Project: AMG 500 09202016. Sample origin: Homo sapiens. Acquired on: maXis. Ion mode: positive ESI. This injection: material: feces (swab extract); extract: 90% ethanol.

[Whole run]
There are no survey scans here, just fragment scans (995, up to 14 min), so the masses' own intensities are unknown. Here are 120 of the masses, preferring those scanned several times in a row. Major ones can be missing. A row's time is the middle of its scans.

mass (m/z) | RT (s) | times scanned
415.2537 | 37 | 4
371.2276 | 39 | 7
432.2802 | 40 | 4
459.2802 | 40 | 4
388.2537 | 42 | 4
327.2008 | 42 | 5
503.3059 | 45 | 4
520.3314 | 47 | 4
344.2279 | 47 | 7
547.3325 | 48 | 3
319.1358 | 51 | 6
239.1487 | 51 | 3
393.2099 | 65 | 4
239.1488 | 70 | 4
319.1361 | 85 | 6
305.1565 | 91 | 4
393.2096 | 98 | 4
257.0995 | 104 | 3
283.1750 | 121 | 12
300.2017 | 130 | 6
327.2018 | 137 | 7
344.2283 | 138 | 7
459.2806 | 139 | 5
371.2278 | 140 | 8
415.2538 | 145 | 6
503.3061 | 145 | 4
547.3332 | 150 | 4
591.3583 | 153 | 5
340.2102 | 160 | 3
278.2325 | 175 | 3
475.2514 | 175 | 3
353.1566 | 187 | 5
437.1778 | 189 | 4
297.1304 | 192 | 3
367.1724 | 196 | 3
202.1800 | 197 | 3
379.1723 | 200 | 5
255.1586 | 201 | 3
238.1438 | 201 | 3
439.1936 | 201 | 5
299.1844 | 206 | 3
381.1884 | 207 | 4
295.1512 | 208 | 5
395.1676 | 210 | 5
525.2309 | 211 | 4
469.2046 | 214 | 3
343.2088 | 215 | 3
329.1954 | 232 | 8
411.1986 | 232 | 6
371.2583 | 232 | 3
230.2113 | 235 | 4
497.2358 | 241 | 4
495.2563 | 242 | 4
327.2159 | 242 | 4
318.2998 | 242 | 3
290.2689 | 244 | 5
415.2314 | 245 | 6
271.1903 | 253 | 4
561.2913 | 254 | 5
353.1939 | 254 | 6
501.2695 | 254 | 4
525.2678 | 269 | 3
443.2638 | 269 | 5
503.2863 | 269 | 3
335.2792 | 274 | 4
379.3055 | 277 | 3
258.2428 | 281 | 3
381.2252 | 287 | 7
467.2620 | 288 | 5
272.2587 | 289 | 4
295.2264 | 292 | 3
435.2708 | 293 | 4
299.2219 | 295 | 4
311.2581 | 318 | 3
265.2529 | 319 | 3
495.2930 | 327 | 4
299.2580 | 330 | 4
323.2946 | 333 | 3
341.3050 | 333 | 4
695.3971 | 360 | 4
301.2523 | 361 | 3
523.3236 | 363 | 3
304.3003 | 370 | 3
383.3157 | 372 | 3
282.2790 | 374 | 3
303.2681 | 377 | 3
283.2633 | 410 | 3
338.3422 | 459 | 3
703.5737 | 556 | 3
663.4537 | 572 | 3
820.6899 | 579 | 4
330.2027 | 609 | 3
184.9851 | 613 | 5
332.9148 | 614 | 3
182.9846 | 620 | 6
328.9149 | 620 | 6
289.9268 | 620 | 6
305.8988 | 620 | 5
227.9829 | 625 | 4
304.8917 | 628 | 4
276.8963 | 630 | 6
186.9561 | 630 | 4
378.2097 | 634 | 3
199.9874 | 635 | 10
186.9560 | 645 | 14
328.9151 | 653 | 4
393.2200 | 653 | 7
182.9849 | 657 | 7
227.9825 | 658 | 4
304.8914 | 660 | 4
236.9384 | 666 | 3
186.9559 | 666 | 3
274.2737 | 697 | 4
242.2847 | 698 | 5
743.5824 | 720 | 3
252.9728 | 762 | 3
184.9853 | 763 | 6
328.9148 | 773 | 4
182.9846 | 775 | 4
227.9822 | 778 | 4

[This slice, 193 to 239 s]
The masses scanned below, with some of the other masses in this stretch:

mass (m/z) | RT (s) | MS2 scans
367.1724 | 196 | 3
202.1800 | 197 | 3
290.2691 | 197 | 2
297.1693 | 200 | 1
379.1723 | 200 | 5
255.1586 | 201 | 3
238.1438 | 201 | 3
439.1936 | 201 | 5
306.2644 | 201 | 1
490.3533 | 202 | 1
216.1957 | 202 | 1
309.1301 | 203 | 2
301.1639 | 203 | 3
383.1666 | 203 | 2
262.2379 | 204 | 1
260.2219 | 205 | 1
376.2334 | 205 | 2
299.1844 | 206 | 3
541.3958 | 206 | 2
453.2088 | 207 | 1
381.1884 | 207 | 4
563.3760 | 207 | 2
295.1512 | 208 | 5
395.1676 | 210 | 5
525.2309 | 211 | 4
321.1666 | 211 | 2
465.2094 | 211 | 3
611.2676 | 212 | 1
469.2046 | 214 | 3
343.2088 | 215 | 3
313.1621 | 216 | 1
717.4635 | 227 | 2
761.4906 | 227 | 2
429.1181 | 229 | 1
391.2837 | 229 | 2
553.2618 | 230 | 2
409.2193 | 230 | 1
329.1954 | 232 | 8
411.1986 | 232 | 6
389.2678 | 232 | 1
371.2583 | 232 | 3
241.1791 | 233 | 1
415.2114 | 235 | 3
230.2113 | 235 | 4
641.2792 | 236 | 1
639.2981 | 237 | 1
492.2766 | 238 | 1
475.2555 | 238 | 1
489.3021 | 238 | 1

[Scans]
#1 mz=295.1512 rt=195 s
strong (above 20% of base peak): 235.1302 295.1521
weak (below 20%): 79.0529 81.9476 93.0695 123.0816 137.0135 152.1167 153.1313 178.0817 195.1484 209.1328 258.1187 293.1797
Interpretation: Losses from the precursor: C2H4O2 to 235.1302. Small ions: 152.1167 C8H14N3+, 93.0695 C7H9+.

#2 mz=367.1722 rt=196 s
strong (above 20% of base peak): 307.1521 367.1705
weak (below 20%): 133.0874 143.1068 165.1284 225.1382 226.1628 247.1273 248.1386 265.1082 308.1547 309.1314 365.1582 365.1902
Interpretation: Ion formula probably C17H28NaO7+. Confidence 0.73.
Assigned peaks:
  143.1068: C8H15O2+
  247.1273: C13H20NaO3+
  248.1386: C15H20O3+•
  307.1521: C17H23O5+
  367.1705: precursor

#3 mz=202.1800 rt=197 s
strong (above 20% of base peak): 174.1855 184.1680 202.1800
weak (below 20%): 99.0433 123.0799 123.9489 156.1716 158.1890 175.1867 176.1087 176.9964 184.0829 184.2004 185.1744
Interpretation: Composition C11H24NO2+; not identified further. This scan alone may not settle the call.

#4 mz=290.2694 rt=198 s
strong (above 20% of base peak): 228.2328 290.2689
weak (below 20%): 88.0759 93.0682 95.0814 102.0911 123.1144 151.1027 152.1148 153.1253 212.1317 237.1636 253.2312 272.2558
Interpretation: Ion formula probably C16H36NO3+. This scan alone may not settle the call.

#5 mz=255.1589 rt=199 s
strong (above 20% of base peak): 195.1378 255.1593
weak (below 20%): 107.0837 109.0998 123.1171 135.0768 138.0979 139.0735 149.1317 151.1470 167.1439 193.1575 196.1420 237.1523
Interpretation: Likely formula C14H22O4 ([M+H]+, ion C14H23O4+). Confidence 0.87.
Assigned peaks:
  107.0837: C8H11+
  109.0998: C8H13+
  123.1171: C9H15+
  139.0735: C8H11O2+
  151.1470: C11H19+
  193.1575: C13H21O+ (CH2O3 lost)
  195.1378: C12H19O2+ (C2H4O2 lost)
  255.1593: precursor

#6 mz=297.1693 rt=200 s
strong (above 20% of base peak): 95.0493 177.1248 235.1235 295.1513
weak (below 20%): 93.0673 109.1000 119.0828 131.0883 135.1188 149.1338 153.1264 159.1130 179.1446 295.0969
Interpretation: Ion formula probably C16H25O5+.

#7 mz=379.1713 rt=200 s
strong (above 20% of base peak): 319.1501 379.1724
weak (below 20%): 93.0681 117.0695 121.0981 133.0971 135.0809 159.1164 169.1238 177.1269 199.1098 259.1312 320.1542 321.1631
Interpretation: Ion formula probably C18H28NaO7+. Confidence 0.52.
Assigned peaks:
  93.0681: C7H9+
  117.0695: C9H9+
  159.1164: C12H15+
  177.1269: C12H17O+
  199.1098: C14H15O+
  259.1312: C16H19O3+
  319.1501: C16H24NaO5+ (C2H4O2 lost)
  321.1631: C16H26NaO5+ (C2H2O2 lost)
  379.1724: precursor

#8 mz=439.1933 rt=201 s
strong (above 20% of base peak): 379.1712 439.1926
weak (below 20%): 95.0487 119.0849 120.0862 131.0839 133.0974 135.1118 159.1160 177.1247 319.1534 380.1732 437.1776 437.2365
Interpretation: Likely formula C20H32O9 ([M+Na]+, ion C20H32NaO9+). Confidence 0.95. Likely class: Carboxylic acids and derivatives.
Chance of each structure for C20H32O9 [M+Na]+:
  CCCCC(OC(C)=O)C(OC(C)=O)C(OC(C)=O)C(CCCC=O)OC(C)=O 8%
  CC(=O)OC(C)CC(CC(CC1CC(OC(C)=O)CCO1)OC(C)=O)OC(C)=O 7%
  other 85%
Assigned peaks:
  95.0487: C6H7O+
  119.0849: C9H11+
  131.0839: C10H11+
  159.1160: C12H15+
  177.1247: C10H18NaO+
  319.1534: C18H23O5+
  379.1712: C18H28NaO7+ (C2H4O2 lost)
  439.1926: precursor

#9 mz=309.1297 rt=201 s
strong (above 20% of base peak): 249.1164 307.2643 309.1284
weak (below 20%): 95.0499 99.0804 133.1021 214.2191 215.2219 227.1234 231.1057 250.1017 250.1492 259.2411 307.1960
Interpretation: Ion formula probably C14H22NaO6+. This scan alone may not settle the call.

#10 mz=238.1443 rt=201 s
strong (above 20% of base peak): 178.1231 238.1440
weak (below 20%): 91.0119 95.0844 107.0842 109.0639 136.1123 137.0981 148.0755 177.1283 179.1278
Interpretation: Composition C13H20NO3+; not identified further. This scan alone may not settle the call.

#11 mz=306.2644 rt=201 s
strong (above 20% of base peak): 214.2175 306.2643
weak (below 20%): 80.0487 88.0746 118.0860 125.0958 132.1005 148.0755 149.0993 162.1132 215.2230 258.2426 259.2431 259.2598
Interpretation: Ion formula probably C16H36NO4+. This scan alone may not settle the call.

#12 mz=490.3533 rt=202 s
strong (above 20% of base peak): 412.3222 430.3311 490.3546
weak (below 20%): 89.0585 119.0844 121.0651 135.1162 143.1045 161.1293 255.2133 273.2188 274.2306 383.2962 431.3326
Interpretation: Losses from the precursor: C2H4O2 to 430.3311. Small ions: 135.1162 C10H15+, 121.0651 C8H9O+, 119.0844 C9H11+, 89.0585 C4H9O2+. Possible markers: 89.0585 (polyethylene glycol unit).

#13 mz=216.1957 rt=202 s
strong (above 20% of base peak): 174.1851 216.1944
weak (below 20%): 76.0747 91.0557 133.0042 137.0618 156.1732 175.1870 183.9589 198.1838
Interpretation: Likely formula C12H25NO2 ([M+H]+, ion C12H26NO2+). Confidence 0.98. Likely class: Carboxylic acids and derivatives.
Chance of each structure for C12H25NO2 [M+H]+:
  CCCCCCCCN(CCO)C(C)=O (in silico) 20%
  other 80%
Assigned peaks:
  76.0747: C3H10NO+
  156.1732: C10H22N+ (C2H4O2 lost)
  174.1851: C10H24NO+ (C2H2O lost)
  198.1838: C12H24NO+ (H2O lost)
  216.1944: precursor

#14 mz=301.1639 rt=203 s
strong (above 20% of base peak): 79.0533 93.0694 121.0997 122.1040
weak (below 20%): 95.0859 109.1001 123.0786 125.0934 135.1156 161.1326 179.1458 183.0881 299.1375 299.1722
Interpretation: Likely formula C15H24O6 ([M+H]+, ion C15H25O6+). Confidence 0.84.
Assigned peaks:
  79.0533: C6H7+
  93.0694: C7H9+
  95.0859: C7H11+
  109.1001: C8H13+
  121.0997: C9H13+
  123.0786: C8H11O+
  135.1156: C10H15+
  161.1326: C12H17+

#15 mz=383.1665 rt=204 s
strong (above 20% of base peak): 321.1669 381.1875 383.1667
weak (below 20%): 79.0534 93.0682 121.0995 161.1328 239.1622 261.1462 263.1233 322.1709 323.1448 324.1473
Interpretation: Likely formula C17H28O8 ([M+Na]+, ion C17H28NaO8+).

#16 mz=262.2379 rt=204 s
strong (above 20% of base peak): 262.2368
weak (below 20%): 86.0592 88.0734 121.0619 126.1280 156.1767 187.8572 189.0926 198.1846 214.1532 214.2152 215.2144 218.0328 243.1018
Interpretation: Ion formula probably C14H32NO3+.

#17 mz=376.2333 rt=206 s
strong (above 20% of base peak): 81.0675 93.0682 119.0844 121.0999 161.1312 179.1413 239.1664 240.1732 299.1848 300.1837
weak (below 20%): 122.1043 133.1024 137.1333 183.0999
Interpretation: Composition C18H34NO7+; not identified further. Confidence 0.99.
Assigned peaks:
  93.0682: C7H9+
  119.0844: C9H11+
  121.0999: C9H13+
  161.1312: C12H17+
  179.1413: C12H19O+
  183.0999: C10H15O3+
  239.1664: C17H21N+•
  240.1732: C17H22N+
  299.1848: C16H27O5+ (C2H7NO2 lost)

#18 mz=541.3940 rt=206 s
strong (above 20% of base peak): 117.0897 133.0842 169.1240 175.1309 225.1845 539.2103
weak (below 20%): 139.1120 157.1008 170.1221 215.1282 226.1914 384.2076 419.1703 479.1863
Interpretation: [M+H]+ of C27H56O10; probably PPG (9), CC(O)COC(C)COC(C)COC(C)COC(C)COC(C)COC(C)COC(C)COC(C)CO or a near isomer. Confidence 0.75. Likely class: Organooxygen compounds.
Chance of each structure for C27H56O10 [M+H]+:
  PPG (9), CC(O)COC(C)COC(C)COC(C)COC(C)COC(C)COC(C)COC(C)COC(C)CO 43%
  CCCCCCCCCOCCOCCOCCOCCOCCOCCOCCOCCOCCO 4%
  CCCCCCCCCC(O)COCCOCCOCCOCCOCCOCCOCCOCCO 3%
  other 50%
Assigned peaks:
  117.0897: C6H13O2+
  133.0842: C6H13O3+
  157.1008: C12H13+
  175.1309: C9H19O3+
  225.1845: C14H25O2+

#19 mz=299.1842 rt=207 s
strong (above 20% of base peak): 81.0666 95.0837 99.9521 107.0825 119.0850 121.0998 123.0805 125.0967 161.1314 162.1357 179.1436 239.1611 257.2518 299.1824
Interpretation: Ion formula probably C16H27O5+.

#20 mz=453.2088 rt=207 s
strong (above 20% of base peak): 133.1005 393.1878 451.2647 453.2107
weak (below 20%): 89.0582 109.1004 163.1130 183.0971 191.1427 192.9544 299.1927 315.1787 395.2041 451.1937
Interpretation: Small ions: 133.1005 C10H13+, 109.1004 C8H13+, 89.0582 C4H9O2+. Possible markers: 89.0582 (polyethylene glycol unit).

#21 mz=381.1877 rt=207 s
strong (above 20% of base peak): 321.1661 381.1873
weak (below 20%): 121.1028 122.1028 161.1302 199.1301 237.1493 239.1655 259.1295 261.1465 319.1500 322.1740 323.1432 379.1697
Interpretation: Likely formula C18H30O7 ([M+Na]+, ion C18H30NaO7+). Confidence 0.94.
Chance of each structure for C18H30O7 [M+Na]+:
  2-[6-(2,4-diacetyloxybutyl)-3-methyloxan-2-yl]ethyl acetate, CC(=O)OCCC(CC1CCC(C)C(CCOC(C)=O)O1)OC(C)=O 15%
  other 85%
Assigned peaks:
  261.1465: C16H21O3+
  321.1661: C16H26NaO5+ (C2H4O2 lost)
  323.1432: C15H24NaO6+ (C3H6O lost)
  381.1873: precursor

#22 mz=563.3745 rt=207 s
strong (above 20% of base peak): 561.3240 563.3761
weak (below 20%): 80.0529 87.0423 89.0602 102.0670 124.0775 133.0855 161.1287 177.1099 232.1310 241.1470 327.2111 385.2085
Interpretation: Elutes with scan 18, and the two masses fit one molecule, C27H56O10, as [M+H]+ there and [M+Na]+ here. From this scan alone: Small ions: 133.0855 C6H13O3+, 89.0602 C4H9O2+, 87.0423 C4H7O2+. Possible markers: 133.0855 (polyethylene glycol unit), 89.0602 (polyethylene glycol unit).

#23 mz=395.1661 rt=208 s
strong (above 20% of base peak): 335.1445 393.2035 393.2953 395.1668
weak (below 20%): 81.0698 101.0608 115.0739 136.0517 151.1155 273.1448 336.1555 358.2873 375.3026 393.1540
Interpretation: Ion formula probably C18H28NaO8+. This scan alone may not settle the call.

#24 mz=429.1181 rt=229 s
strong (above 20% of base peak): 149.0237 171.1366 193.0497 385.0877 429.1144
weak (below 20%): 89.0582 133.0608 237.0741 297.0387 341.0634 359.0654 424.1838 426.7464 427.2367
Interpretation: Ion formula probably C22H21O9+.

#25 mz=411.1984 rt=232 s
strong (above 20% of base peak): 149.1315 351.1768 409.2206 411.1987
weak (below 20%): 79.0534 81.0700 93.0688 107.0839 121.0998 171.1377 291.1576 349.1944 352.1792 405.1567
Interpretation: Likely formula C19H32O8 ([M+Na]+, ion C19H32NaO8+). Confidence 0.95. Likely class: Carboxylic acids and derivatives.
Assigned peaks:
  79.0534: C6H7+
  81.0700: C6H9+
  93.0688: C7H9+
  107.0839: C8H11+
  121.0998: C9H13+
  149.1315: C11H17+
  171.1377: C10H19O2+
  291.1576: C17H23O4+
  349.1944: C18H30NaO5+ (CH2O3 lost)
  411.1987: precursor

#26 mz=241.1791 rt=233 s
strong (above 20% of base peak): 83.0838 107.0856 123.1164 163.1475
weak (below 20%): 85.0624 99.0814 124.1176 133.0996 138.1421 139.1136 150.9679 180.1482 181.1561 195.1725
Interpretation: Composition C14H25O3+; not identified further. Confidence 0.99.
Chance of each structure for C14H24O3 [M+H]+:
  CC(=O)OCCCC1C(C)(C)CCC2OC21C 5%
  (3,6,7-trimethyl-8-oxonon-5-enyl) acetate, CC(=O)OCCC(C)CC=C(C)C(C)C(C)=O 3%
  (5-acetyl-3,6-dimethyloct-6-enyl) acetate, CC=C(C)C(CC(C)CCOC(C)=O)C(C)=O 3%
  other 89%
Assigned peaks:
  83.0838: C6H11+
  107.0856: C8H11+
  123.1164: C9H15+
  163.1475: C12H19+ (C2H6O3 lost)
  195.1725: C13H23O+ (CH2O2 lost)

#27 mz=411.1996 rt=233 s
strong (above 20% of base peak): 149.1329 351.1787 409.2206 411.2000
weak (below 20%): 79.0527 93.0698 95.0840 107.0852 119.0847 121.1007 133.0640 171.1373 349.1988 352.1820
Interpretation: Small ions: 121.1007 C9H13+, 119.0847 C9H11+, 107.0852 C8H11+, 93.0698 C7H9+.

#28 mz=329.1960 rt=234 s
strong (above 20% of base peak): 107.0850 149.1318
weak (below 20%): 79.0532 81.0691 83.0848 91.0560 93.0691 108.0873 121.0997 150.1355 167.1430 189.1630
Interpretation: Likely formula C17H28O6 ([M+H]+, ion C17H29O6+). Confidence 0.90. Likely class: Carboxylic acids and derivatives.
Assigned peaks:
  79.0532: C6H7+
  81.0691: C6H9+
  93.0691: C7H9+
  107.0850: C8H11+
  121.0997: C9H13+
  149.1318: C11H17+

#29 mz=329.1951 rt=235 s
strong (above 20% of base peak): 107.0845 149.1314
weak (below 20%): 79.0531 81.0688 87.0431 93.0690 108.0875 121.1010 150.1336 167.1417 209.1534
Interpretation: Likely formula C17H28O6 ([M+H]+, ion C17H29O6+). Confidence 0.90. Likely class: Carboxylic acids and derivatives.
Assigned peaks:
  79.0531: C6H7+
  81.0688: C6H9+
  93.0690: C7H9+
  107.0845: C8H11+
  121.1010: C9H13+
  149.1314: C11H17+
  167.1417: C11H19O+

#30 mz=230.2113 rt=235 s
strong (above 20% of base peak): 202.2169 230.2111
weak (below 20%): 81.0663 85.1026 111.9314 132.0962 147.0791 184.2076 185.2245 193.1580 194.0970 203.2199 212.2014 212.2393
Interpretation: Composition C13H28NO2+; not identified further. This scan alone may not settle the call.

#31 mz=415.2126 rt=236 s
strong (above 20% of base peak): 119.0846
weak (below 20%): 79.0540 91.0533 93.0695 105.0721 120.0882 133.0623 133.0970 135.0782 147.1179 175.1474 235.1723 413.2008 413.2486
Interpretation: Ion formula probably C24H31O6+. Confidence 0.83.
Chance of each structure:
  CCc1ccc(C2OC3COC(c4ccc(CC)cc4)OC3C(C(O)CO)O2)cc1 as [M+H]+ 9%
  Gelomulide O, CC(=O)OC1CC(OC(C)=O)C2(C)C(CCC34OC3C3=C(C)C(=O)OC3CC42)C1(C)C as [M+H-H2O]+ 5%
  Dimethyldibenzylidene sorbitol, Cc1ccc(C2OC3COC(c4ccc(C)c(C)c4)OC3C(C(O)CO)O2)cc1C as [M+H]+ 3%
  other 83%
Assigned peaks:
  79.0540: C6H7+
  91.0533: C7H7+
  93.0695: C7H9+
  119.0846: C9H11+
  175.1474: C13H19+

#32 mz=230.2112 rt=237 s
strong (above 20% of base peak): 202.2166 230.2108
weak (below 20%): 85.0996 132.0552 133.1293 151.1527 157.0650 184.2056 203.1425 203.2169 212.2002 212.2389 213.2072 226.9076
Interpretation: Likely formula C13H27NO2 ([M+H]+, ion C13H28NO2+). This scan alone may not settle the call. Confidence 0.85.
Assigned peaks:
  184.2056: C12H26N+ (CH2O2 lost)
  202.2166: C12H28NO+ (CO lost)
  212.2002: C13H26NO+ (H2O lost)
  230.2108: precursor

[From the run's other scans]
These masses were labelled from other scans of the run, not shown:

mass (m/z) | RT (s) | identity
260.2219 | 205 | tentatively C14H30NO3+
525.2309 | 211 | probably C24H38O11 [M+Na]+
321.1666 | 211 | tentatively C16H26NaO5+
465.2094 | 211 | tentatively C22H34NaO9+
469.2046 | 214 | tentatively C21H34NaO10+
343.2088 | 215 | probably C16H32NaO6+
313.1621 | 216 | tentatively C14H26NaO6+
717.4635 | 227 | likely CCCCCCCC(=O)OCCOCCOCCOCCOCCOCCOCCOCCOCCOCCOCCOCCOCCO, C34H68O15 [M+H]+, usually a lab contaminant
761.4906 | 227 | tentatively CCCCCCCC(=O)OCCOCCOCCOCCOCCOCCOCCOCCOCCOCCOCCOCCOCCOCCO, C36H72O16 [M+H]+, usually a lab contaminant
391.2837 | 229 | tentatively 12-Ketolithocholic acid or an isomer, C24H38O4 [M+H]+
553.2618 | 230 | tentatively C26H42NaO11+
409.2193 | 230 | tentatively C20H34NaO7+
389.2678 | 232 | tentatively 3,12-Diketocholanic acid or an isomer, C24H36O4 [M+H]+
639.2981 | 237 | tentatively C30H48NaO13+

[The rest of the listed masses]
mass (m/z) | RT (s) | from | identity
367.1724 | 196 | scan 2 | tentatively C17H28NaO7+
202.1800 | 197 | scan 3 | probably C11H24NO2+
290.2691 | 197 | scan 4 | tentatively C16H36NO3+
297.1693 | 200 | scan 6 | tentatively C16H25O5+
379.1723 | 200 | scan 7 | tentatively C18H28NaO7+
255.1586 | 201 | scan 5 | probably C14H22O4 [M+H]+
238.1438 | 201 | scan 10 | probably C13H20NO3+
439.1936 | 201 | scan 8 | probably C20H32O9 [M+Na]+
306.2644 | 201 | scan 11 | tentatively C16H36NO4+
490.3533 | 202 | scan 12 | not assigned
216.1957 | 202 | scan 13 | probably C12H25NO2 [M+H]+
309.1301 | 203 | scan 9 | tentatively C14H22NaO6+
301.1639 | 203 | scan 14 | probably C15H24O6 [M+H]+
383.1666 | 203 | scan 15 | probably C17H28O8 [M+Na]+
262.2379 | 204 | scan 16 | tentatively C14H32NO3+
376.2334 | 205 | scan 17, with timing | probably [M+NH4]+ of the molecule that gives 381.1884 (C18H30O7)
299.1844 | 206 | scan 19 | tentatively C16H27O5+
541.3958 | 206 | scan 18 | likely PPG (9) or an isomer, C27H56O10 [M+H]+, usually a lab contaminant
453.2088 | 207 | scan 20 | not assigned
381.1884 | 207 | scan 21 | probably C18H30O7 [M+Na]+
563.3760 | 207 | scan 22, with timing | probably [M+Na]+ of the molecule that gives 541.3958 (likely PPG (9) or an isomer), usually a lab contaminant
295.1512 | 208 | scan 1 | not assigned
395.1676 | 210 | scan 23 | tentatively C18H28NaO8+
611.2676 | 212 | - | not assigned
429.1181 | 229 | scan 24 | tentatively C22H21O9+
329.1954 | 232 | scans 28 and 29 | probably C17H28O6 [M+H]+
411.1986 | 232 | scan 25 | probably C19H32O8 [M+Na]+
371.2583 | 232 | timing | probably [M+H-H2O]+ of the molecule that gives 389.2678 (tentatively 3,12-Diketocholanic acid or an isomer)
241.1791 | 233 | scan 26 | C14H25O3+
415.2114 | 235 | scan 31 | tentatively C24H31O6+
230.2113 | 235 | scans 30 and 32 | probably C13H27NO2 [M+H]+
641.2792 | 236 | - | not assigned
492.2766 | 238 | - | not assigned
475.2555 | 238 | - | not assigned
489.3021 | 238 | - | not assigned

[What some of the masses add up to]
- At 206 s, 2 masses probably come from one molecule, likely PPG (9) or an isomer (C27H56O10), usually a lab contaminant: 541.3958 [M+H]+ and 563.3760 [M+Na]+.
- At 207 s, 2 masses probably come from one molecule, C18H30O7: 381.1884 [M+Na]+ and 376.2334 [M+NH4]+.
- At 232 s, 2 masses probably come from one molecule, tentatively 3,12-Diketocholanic acid or an isomer (C24H36O4): 389.2678 [M+H]+ and 371.2583 [M+H-H2O]+.